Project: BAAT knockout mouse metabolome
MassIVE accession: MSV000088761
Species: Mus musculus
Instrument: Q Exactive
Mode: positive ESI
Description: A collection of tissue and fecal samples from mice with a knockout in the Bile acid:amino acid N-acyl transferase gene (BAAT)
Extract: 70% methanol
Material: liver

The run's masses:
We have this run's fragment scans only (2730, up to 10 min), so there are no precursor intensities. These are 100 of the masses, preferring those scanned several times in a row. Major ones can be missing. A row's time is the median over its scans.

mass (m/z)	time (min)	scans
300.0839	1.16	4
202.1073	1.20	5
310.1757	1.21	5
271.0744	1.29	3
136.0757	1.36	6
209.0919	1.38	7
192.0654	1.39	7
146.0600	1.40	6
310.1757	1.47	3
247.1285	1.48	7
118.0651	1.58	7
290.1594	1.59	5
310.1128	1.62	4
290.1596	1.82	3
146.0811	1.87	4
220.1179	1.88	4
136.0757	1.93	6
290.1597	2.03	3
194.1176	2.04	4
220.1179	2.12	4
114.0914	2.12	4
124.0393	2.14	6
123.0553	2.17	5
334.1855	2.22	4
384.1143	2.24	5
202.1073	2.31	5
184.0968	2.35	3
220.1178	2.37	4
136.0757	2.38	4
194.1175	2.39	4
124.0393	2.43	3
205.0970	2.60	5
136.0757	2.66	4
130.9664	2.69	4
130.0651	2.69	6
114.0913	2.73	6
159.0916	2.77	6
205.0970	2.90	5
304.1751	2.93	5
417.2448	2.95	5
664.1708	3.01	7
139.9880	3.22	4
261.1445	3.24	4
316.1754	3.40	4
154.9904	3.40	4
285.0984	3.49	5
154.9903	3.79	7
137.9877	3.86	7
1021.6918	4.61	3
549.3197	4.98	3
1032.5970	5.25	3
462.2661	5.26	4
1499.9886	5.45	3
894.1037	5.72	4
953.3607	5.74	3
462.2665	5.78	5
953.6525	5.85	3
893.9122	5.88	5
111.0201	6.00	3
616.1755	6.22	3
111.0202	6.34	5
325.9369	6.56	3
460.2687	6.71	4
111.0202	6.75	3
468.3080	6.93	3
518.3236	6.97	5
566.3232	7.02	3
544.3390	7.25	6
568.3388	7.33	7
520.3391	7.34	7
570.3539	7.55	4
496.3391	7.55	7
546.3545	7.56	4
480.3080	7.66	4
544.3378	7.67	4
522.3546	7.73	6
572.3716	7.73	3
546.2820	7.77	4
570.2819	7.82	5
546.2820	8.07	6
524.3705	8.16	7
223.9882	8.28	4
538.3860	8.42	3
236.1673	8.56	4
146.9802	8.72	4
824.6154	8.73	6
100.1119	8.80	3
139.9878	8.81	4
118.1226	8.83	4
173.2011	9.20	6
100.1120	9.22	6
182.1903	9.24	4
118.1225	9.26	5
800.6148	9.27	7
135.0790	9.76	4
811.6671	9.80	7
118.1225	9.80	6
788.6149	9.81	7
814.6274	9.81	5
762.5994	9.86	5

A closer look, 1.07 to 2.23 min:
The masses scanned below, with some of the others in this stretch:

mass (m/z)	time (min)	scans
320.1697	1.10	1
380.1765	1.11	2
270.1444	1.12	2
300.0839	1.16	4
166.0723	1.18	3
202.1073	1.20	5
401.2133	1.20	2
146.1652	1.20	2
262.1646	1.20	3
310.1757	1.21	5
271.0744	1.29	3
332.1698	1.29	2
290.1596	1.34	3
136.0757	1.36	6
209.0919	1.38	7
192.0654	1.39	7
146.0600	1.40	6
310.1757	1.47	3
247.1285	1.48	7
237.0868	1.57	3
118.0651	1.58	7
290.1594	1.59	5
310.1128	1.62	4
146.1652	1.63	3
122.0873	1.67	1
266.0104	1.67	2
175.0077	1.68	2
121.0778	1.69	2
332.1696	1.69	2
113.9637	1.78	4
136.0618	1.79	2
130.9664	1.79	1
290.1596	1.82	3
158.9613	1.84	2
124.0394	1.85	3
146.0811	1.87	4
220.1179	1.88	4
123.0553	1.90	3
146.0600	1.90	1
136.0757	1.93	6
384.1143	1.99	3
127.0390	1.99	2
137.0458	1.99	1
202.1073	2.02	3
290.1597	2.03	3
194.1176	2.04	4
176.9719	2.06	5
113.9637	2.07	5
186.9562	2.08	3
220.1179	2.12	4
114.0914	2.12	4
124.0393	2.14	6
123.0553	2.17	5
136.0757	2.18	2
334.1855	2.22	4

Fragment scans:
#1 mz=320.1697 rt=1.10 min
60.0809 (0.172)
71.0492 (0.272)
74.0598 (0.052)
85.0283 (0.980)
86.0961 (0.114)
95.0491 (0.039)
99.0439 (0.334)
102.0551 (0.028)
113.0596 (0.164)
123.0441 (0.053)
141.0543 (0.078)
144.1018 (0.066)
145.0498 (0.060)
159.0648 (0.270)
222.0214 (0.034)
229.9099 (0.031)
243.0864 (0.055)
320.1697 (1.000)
Composition C14H26NO7+; not identified further. Likely class: Fatty Acyls.
Peak formulas, by exact mass: m/z 60.0809 C3H10N+; m/z 71.0492 C4H7O+; m/z 74.0598 C3H8NO+; m/z 85.0283 C4H5O2+; m/z 86.0961 C5H12N+; m/z 99.0439 C5H7O2+; m/z 113.0596 C6H9O2+; m/z 123.0441 C7H7O2+; m/z 141.0543 C7H9O3+; m/z 144.1018 C7H14NO2+; m/z 145.0498 C6H9O4+; m/z 159.0648 C7H11O4+; m/z 243.0864 C11H15O6+; m/z 320.1697 C14H26NO7+ (precursor)

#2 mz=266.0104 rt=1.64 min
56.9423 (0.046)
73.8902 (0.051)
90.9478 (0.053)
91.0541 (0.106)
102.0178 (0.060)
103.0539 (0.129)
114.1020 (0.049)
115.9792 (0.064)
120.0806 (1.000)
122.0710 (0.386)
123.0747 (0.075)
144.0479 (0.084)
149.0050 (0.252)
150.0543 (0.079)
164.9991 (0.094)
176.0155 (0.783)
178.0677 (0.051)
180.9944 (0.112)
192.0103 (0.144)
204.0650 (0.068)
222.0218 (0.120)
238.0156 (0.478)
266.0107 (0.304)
Likely iron adduct ion: FeC10H12NO4+.

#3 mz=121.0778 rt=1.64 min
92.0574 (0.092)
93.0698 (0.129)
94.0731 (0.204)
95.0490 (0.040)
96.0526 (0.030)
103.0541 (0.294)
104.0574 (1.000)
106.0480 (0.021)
Low-mass fragments fit 93.0698 C7H9+.

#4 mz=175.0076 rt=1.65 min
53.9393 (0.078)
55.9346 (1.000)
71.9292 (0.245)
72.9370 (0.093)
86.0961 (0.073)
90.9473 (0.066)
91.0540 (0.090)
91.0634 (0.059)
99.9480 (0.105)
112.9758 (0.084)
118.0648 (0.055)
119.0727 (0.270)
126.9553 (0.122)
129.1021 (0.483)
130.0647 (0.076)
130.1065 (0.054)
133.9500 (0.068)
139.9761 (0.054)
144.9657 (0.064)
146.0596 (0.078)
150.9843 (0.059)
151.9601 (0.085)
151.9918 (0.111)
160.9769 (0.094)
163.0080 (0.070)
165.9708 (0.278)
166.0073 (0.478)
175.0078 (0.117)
Likely iron adduct ion: FeC8H9N+.

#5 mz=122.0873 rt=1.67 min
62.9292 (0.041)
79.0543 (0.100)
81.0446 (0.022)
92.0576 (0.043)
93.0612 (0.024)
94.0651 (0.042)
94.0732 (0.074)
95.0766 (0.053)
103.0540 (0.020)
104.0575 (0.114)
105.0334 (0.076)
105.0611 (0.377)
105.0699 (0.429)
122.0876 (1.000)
Tentative composition C8H10N+. The selected precursor is its M+2 isotope peak.

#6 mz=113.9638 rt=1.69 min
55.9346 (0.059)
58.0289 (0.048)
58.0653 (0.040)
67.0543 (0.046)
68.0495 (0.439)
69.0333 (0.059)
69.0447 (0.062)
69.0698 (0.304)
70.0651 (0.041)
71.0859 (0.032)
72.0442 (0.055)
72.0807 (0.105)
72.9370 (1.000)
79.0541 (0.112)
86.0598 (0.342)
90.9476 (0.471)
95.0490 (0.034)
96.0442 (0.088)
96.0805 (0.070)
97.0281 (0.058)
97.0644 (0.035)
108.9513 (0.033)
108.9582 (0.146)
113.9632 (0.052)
Likely iron adduct ion: FeC2H4NO+.

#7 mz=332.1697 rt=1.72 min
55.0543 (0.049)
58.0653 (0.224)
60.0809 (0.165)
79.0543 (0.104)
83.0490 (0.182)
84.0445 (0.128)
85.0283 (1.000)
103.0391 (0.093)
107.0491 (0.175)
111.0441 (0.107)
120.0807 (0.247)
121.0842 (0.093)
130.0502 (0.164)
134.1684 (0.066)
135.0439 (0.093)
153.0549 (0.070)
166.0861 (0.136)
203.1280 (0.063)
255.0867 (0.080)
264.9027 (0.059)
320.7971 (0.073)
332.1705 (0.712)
Likely the lipid CAR 8:2;O3 (C15H25NO7, [M+H]+).
Peak formulas, by exact mass: m/z 55.0543 C4H7+; m/z 58.0653 C3H8N+; m/z 60.0809 C3H10N+; m/z 79.0543 C6H7+; m/z 83.0490 C5H7O+; m/z 84.0445 C4H6NO+; m/z 85.0283 C4H5O2+; m/z 103.0391 C4H7O3+; m/z 107.0491 C7H7O+; m/z 111.0441 C6H7O2+; m/z 130.0502 C5H8NO3+; m/z 135.0439 C8H7O2+; m/z 153.0549 C8H9O3+; m/z 166.0861 C9H12NO2+; m/z 203.1280 C10H19O4+; m/z 255.0867 C12H15O6+; m/z 332.1705 C15H26NO7+ (precursor)

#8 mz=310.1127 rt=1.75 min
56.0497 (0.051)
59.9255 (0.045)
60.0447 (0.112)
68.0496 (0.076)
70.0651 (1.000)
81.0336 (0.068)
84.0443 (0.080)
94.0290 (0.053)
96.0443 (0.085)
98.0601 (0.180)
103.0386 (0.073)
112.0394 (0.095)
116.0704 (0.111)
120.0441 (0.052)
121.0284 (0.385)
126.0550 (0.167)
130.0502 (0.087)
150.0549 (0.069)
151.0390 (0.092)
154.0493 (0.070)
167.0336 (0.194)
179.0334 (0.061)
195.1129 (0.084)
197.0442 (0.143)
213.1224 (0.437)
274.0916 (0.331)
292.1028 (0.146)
[M+H]+ of C11H19NO9; probably N-acetylneuraminate, CC(=O)NC1C(O)CC(O)(C(=O)O)OC1C(O)C(O)CO or a near isomer. Likely class: Organooxygen compounds.
Peak formulas, by exact mass: m/z 56.0497 C3H6N+; m/z 60.0447 C2H6NO+; m/z 68.0496 C4H6N+; m/z 70.0651 C4H8N+; m/z 81.0336 C5H5O+; m/z 84.0443 C4H6NO+; m/z 94.0290 C5H4NO+; m/z 96.0443 C5H6NO+; m/z 98.0601 C5H8NO+; m/z 103.0386 C4H7O3+; m/z 112.0394 C5H6NO2+; m/z 116.0704 C5H10NO2+; m/z 120.0441 C7H6NO+; m/z 121.0284 C7H5O2+; m/z 126.0550 C6H8NO2+; m/z 130.0502 C5H8NO3+; m/z 150.0549 C8H8NO2+; m/z 151.0390 C8H7O3+; m/z 154.0493 C7H8NO3+; m/z 167.0336 C8H7O4+; m/z 179.0334 C9H7O4+; m/z 197.0442 C9H9O5+; m/z 274.0916 C11H16NO7+; m/z 292.1028 C11H18NO8+

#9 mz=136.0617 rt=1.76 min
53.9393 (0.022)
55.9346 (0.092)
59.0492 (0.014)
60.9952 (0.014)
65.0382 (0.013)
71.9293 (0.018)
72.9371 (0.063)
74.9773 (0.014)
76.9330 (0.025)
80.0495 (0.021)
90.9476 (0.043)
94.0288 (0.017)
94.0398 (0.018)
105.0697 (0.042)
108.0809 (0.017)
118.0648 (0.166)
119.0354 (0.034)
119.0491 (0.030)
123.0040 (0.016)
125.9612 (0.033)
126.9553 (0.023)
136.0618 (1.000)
Tentative composition C5H6N5+.

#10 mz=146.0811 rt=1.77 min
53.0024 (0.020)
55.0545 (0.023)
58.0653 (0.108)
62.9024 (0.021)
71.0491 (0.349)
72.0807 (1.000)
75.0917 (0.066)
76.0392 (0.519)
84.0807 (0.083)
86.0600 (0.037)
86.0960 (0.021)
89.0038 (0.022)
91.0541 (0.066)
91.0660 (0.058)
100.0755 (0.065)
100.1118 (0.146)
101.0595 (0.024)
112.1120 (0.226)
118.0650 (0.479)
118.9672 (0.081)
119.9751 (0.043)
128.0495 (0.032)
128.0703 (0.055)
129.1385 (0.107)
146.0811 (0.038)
Tentatively N-Isobutyrylglycine, CC(C)C(=O)NCC(=O)O (C6H11NO3, [M+H]+). Likely class: Carboxylic acids and derivatives.
Possible structures for C6H11NO3 [M+H]+ (probability): 0.65 N-Isobutyrylglycine, CC(C)C(=O)NCC(=O)O; 0.07 N-butyrylglycine, CCCC(=O)NCC(=O)O; 0.28 none of these
Peak formulas, by exact mass: m/z 58.0653 C3H8N+; m/z 71.0491 C4H7O+; m/z 72.0807 C4H10N+; m/z 76.0392 C2H6NO2+; m/z 84.0807 C5H10N+; m/z 100.0755 C5H10NO+; m/z 128.0703 C6H10NO2+; m/z 146.0811 C6H12NO3+ (precursor)

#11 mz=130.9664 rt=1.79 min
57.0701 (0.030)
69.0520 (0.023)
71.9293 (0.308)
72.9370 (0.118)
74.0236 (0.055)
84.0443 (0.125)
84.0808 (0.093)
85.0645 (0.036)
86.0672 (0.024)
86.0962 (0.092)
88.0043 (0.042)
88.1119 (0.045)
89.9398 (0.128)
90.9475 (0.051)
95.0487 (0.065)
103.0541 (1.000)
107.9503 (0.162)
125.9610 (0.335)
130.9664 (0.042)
Likely iron adduct ion: FeC2H5NO2+.

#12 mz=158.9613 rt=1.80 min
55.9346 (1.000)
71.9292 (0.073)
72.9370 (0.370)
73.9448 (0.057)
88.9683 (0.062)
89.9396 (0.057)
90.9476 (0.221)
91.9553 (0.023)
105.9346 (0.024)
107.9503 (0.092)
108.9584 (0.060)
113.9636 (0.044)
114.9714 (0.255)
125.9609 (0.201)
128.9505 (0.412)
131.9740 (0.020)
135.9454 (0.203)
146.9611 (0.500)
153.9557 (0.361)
Likely salt cluster ion.

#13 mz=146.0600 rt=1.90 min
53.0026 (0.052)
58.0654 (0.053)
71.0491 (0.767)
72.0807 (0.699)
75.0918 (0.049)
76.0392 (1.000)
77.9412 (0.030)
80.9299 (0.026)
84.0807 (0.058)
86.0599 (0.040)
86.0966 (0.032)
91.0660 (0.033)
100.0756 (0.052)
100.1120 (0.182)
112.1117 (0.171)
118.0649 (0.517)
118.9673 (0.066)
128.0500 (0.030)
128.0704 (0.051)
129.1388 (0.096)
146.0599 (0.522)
Composition C9H8NO+; not identified further. Some main peaks are unassigned, so the spectrum may be mixed.

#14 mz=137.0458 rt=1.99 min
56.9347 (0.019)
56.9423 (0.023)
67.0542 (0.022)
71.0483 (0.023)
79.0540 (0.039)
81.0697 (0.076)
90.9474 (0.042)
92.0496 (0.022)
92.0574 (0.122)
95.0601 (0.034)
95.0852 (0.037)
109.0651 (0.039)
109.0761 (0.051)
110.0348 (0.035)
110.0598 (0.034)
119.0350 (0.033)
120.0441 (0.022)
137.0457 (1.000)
Composition C5H5N4O+; not identified further.

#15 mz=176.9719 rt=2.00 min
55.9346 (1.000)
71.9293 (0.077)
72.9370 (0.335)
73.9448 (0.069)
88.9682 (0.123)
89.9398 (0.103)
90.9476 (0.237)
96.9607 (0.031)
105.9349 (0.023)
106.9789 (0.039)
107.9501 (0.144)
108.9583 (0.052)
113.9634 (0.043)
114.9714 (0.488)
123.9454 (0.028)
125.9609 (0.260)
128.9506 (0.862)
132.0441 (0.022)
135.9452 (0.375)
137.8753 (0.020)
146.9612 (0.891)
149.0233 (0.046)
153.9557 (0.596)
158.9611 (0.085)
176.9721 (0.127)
Likely inorganic or metal-containing ion.

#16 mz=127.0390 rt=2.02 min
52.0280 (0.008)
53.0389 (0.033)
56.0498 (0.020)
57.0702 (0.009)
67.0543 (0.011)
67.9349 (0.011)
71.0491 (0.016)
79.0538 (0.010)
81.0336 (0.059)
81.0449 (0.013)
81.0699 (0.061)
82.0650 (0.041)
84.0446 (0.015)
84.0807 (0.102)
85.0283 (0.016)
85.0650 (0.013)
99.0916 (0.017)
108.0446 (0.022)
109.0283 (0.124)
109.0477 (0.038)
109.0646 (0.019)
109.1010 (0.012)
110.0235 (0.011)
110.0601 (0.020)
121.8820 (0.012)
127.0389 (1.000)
Neutral losses: H2O to 109.0283, C2H2O to 85.0283, CH2O2 to 81.0336, C2H2O3 to 53.0389. Low-mass fragments fit 109.0283 C6H5O2+, 85.0283 C4H5O2+, 81.0449 C4H5N2+, 81.0336 C5H5O+, 79.0538 C6H7+, 71.0491 C4H7O+, 67.0543 C5H7+, 53.0389 C4H5+.

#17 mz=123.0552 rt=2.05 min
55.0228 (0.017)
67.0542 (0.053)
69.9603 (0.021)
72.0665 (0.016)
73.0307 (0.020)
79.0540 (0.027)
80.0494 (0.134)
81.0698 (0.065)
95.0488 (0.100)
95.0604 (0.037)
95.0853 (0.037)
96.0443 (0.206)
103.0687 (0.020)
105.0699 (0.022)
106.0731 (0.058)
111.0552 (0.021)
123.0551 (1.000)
Likely Nicotinamide, NC(=O)c1cccnc1 (C6H6N2O, [M+H]+). Likely class: Pyridines and derivatives.
Possible structures for C6H6N2O [M+H]+ (probability): 0.85 Nicotinamide, NC(=O)c1cccnc1; 0.05 Isonicotinamide, NC(=O)c1ccncc1; 0.10 none of these
Peak formulas, by exact mass: m/z 67.0542 C5H7+; m/z 80.0494 C5H6N+; m/z 95.0604 C5H7N2+; m/z 96.0443 C5H6NO+; m/z 123.0551 C6H7N2O+ (precursor)

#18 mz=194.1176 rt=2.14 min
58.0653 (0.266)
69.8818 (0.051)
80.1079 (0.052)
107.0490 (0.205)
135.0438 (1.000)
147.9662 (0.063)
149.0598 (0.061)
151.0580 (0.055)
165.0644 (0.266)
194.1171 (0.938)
Tentatively (4-carboxyphenyl)methyl-trimethylazanium, C[N+](C)(C)Cc1ccc(C(=O)O)cc1 (C11H16NO2, [M]+).
Possible structures for C11H16NO2 [M]+ (probability): 0.55 (4-carboxyphenyl)methyl-trimethylazanium, C[N+](C)(C)Cc1ccc(C(=O)O)cc1; 0.06 (3-carboxyphenyl)methyl-trimethylazanium, C[N+](C)(C)Cc1cccc(C(=O)O)c1; 0.39 none of these
Peak formulas, by exact mass: m/z 58.0653 C3H8N+; m/z 107.0490 C7H7O+; m/z 135.0438 C8H7O2+; m/z 149.0598 C9H9O2+; m/z 194.1171 C11H16NO2+ (precursor)

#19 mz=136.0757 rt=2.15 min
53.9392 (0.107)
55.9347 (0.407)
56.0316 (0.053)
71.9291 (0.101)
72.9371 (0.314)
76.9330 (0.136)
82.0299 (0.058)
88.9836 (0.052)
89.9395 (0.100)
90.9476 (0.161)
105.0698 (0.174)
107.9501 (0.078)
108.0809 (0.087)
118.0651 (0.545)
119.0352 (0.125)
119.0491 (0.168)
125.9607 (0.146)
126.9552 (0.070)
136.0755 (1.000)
Composition C8H10NO+; not identified further.

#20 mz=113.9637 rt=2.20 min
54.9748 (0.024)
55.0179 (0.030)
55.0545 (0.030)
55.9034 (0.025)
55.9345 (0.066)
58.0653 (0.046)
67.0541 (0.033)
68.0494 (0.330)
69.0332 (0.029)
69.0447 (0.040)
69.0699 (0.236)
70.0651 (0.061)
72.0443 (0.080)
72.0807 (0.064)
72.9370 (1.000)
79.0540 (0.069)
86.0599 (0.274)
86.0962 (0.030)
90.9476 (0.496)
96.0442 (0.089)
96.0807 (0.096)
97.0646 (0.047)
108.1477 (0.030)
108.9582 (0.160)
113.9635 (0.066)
Likely iron adduct ion: FeC2H4NO+.

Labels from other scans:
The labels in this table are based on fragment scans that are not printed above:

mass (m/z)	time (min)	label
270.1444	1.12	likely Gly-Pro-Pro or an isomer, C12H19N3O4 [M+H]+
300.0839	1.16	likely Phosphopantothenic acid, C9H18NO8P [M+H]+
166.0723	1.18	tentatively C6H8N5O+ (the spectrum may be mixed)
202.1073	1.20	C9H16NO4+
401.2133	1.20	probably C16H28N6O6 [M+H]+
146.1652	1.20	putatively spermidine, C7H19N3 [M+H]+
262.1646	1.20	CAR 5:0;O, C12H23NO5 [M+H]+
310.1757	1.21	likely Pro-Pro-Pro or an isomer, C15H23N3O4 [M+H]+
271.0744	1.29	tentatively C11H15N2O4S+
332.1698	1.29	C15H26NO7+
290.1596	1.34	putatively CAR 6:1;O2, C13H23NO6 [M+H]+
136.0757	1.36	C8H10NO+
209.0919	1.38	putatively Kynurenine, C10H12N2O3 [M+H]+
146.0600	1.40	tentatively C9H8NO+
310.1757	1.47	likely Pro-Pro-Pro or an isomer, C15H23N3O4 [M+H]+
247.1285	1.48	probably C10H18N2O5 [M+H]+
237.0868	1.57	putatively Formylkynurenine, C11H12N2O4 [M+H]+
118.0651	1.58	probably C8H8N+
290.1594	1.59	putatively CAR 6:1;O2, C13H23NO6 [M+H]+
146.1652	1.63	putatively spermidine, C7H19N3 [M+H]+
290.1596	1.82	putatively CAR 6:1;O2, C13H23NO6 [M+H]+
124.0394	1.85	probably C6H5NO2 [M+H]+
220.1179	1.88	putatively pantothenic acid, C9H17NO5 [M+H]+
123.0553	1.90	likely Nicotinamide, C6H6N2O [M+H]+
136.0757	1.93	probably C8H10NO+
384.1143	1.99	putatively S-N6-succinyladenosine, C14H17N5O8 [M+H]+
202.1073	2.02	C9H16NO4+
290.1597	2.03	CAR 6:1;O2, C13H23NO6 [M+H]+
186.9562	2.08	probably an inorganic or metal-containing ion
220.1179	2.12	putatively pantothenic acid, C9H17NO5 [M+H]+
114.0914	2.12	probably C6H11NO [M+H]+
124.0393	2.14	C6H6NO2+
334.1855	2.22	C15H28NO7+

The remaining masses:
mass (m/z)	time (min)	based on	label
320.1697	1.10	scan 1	C14H26NO7+
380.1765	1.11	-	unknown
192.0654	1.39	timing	probably [M+H-NH3]+ of the molecule that gives 209.0919 (putatively Kynurenine)
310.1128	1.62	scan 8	likely N-acetylneuraminate or an isomer, C11H19NO9 [M+H]+
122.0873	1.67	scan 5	perhaps an isotope peak of C8H10N+
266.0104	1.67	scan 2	probably an iron adduct ion
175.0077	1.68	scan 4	probably an iron adduct ion
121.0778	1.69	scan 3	unknown
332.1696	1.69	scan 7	likely CAR 8:2;O3, C15H25NO7 [M+H]+
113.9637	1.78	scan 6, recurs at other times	probably an iron adduct ion (perhaps background, or a peak's tail)
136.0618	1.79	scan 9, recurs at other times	tentatively C5H6N5+ (perhaps background, or a peak's tail)
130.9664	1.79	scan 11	probably an iron adduct ion
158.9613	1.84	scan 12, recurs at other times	probably a salt cluster ion (perhaps background, or a peak's tail)
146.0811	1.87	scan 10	tentatively N-Isobutyrylglycine, C6H11NO3 [M+H]+
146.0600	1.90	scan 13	probably C9H8NO+ (the spectrum may be mixed)
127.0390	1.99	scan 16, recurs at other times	unknown (perhaps background, or a peak's tail)
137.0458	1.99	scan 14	probably C5H5N4O+
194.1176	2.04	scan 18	tentatively (4-carboxyphenyl)methyl-trimethylazanium, C11H16NO2 [M]+, usually a lab contaminant
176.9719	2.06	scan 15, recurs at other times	probably an inorganic or metal-containing ion (perhaps background, or a peak's tail)
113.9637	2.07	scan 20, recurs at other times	probably an iron adduct ion (perhaps background, or a peak's tail)
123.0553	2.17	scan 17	likely Nicotinamide, C6H6N2O [M+H]+
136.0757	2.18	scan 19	probably C8H10NO+

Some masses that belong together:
- At 1.38 min, 2 masses probably come from one molecule, putatively Kynurenine (C10H12N2O3): 209.0919 [M+H]+ and 192.0654 [M+H-NH3]+.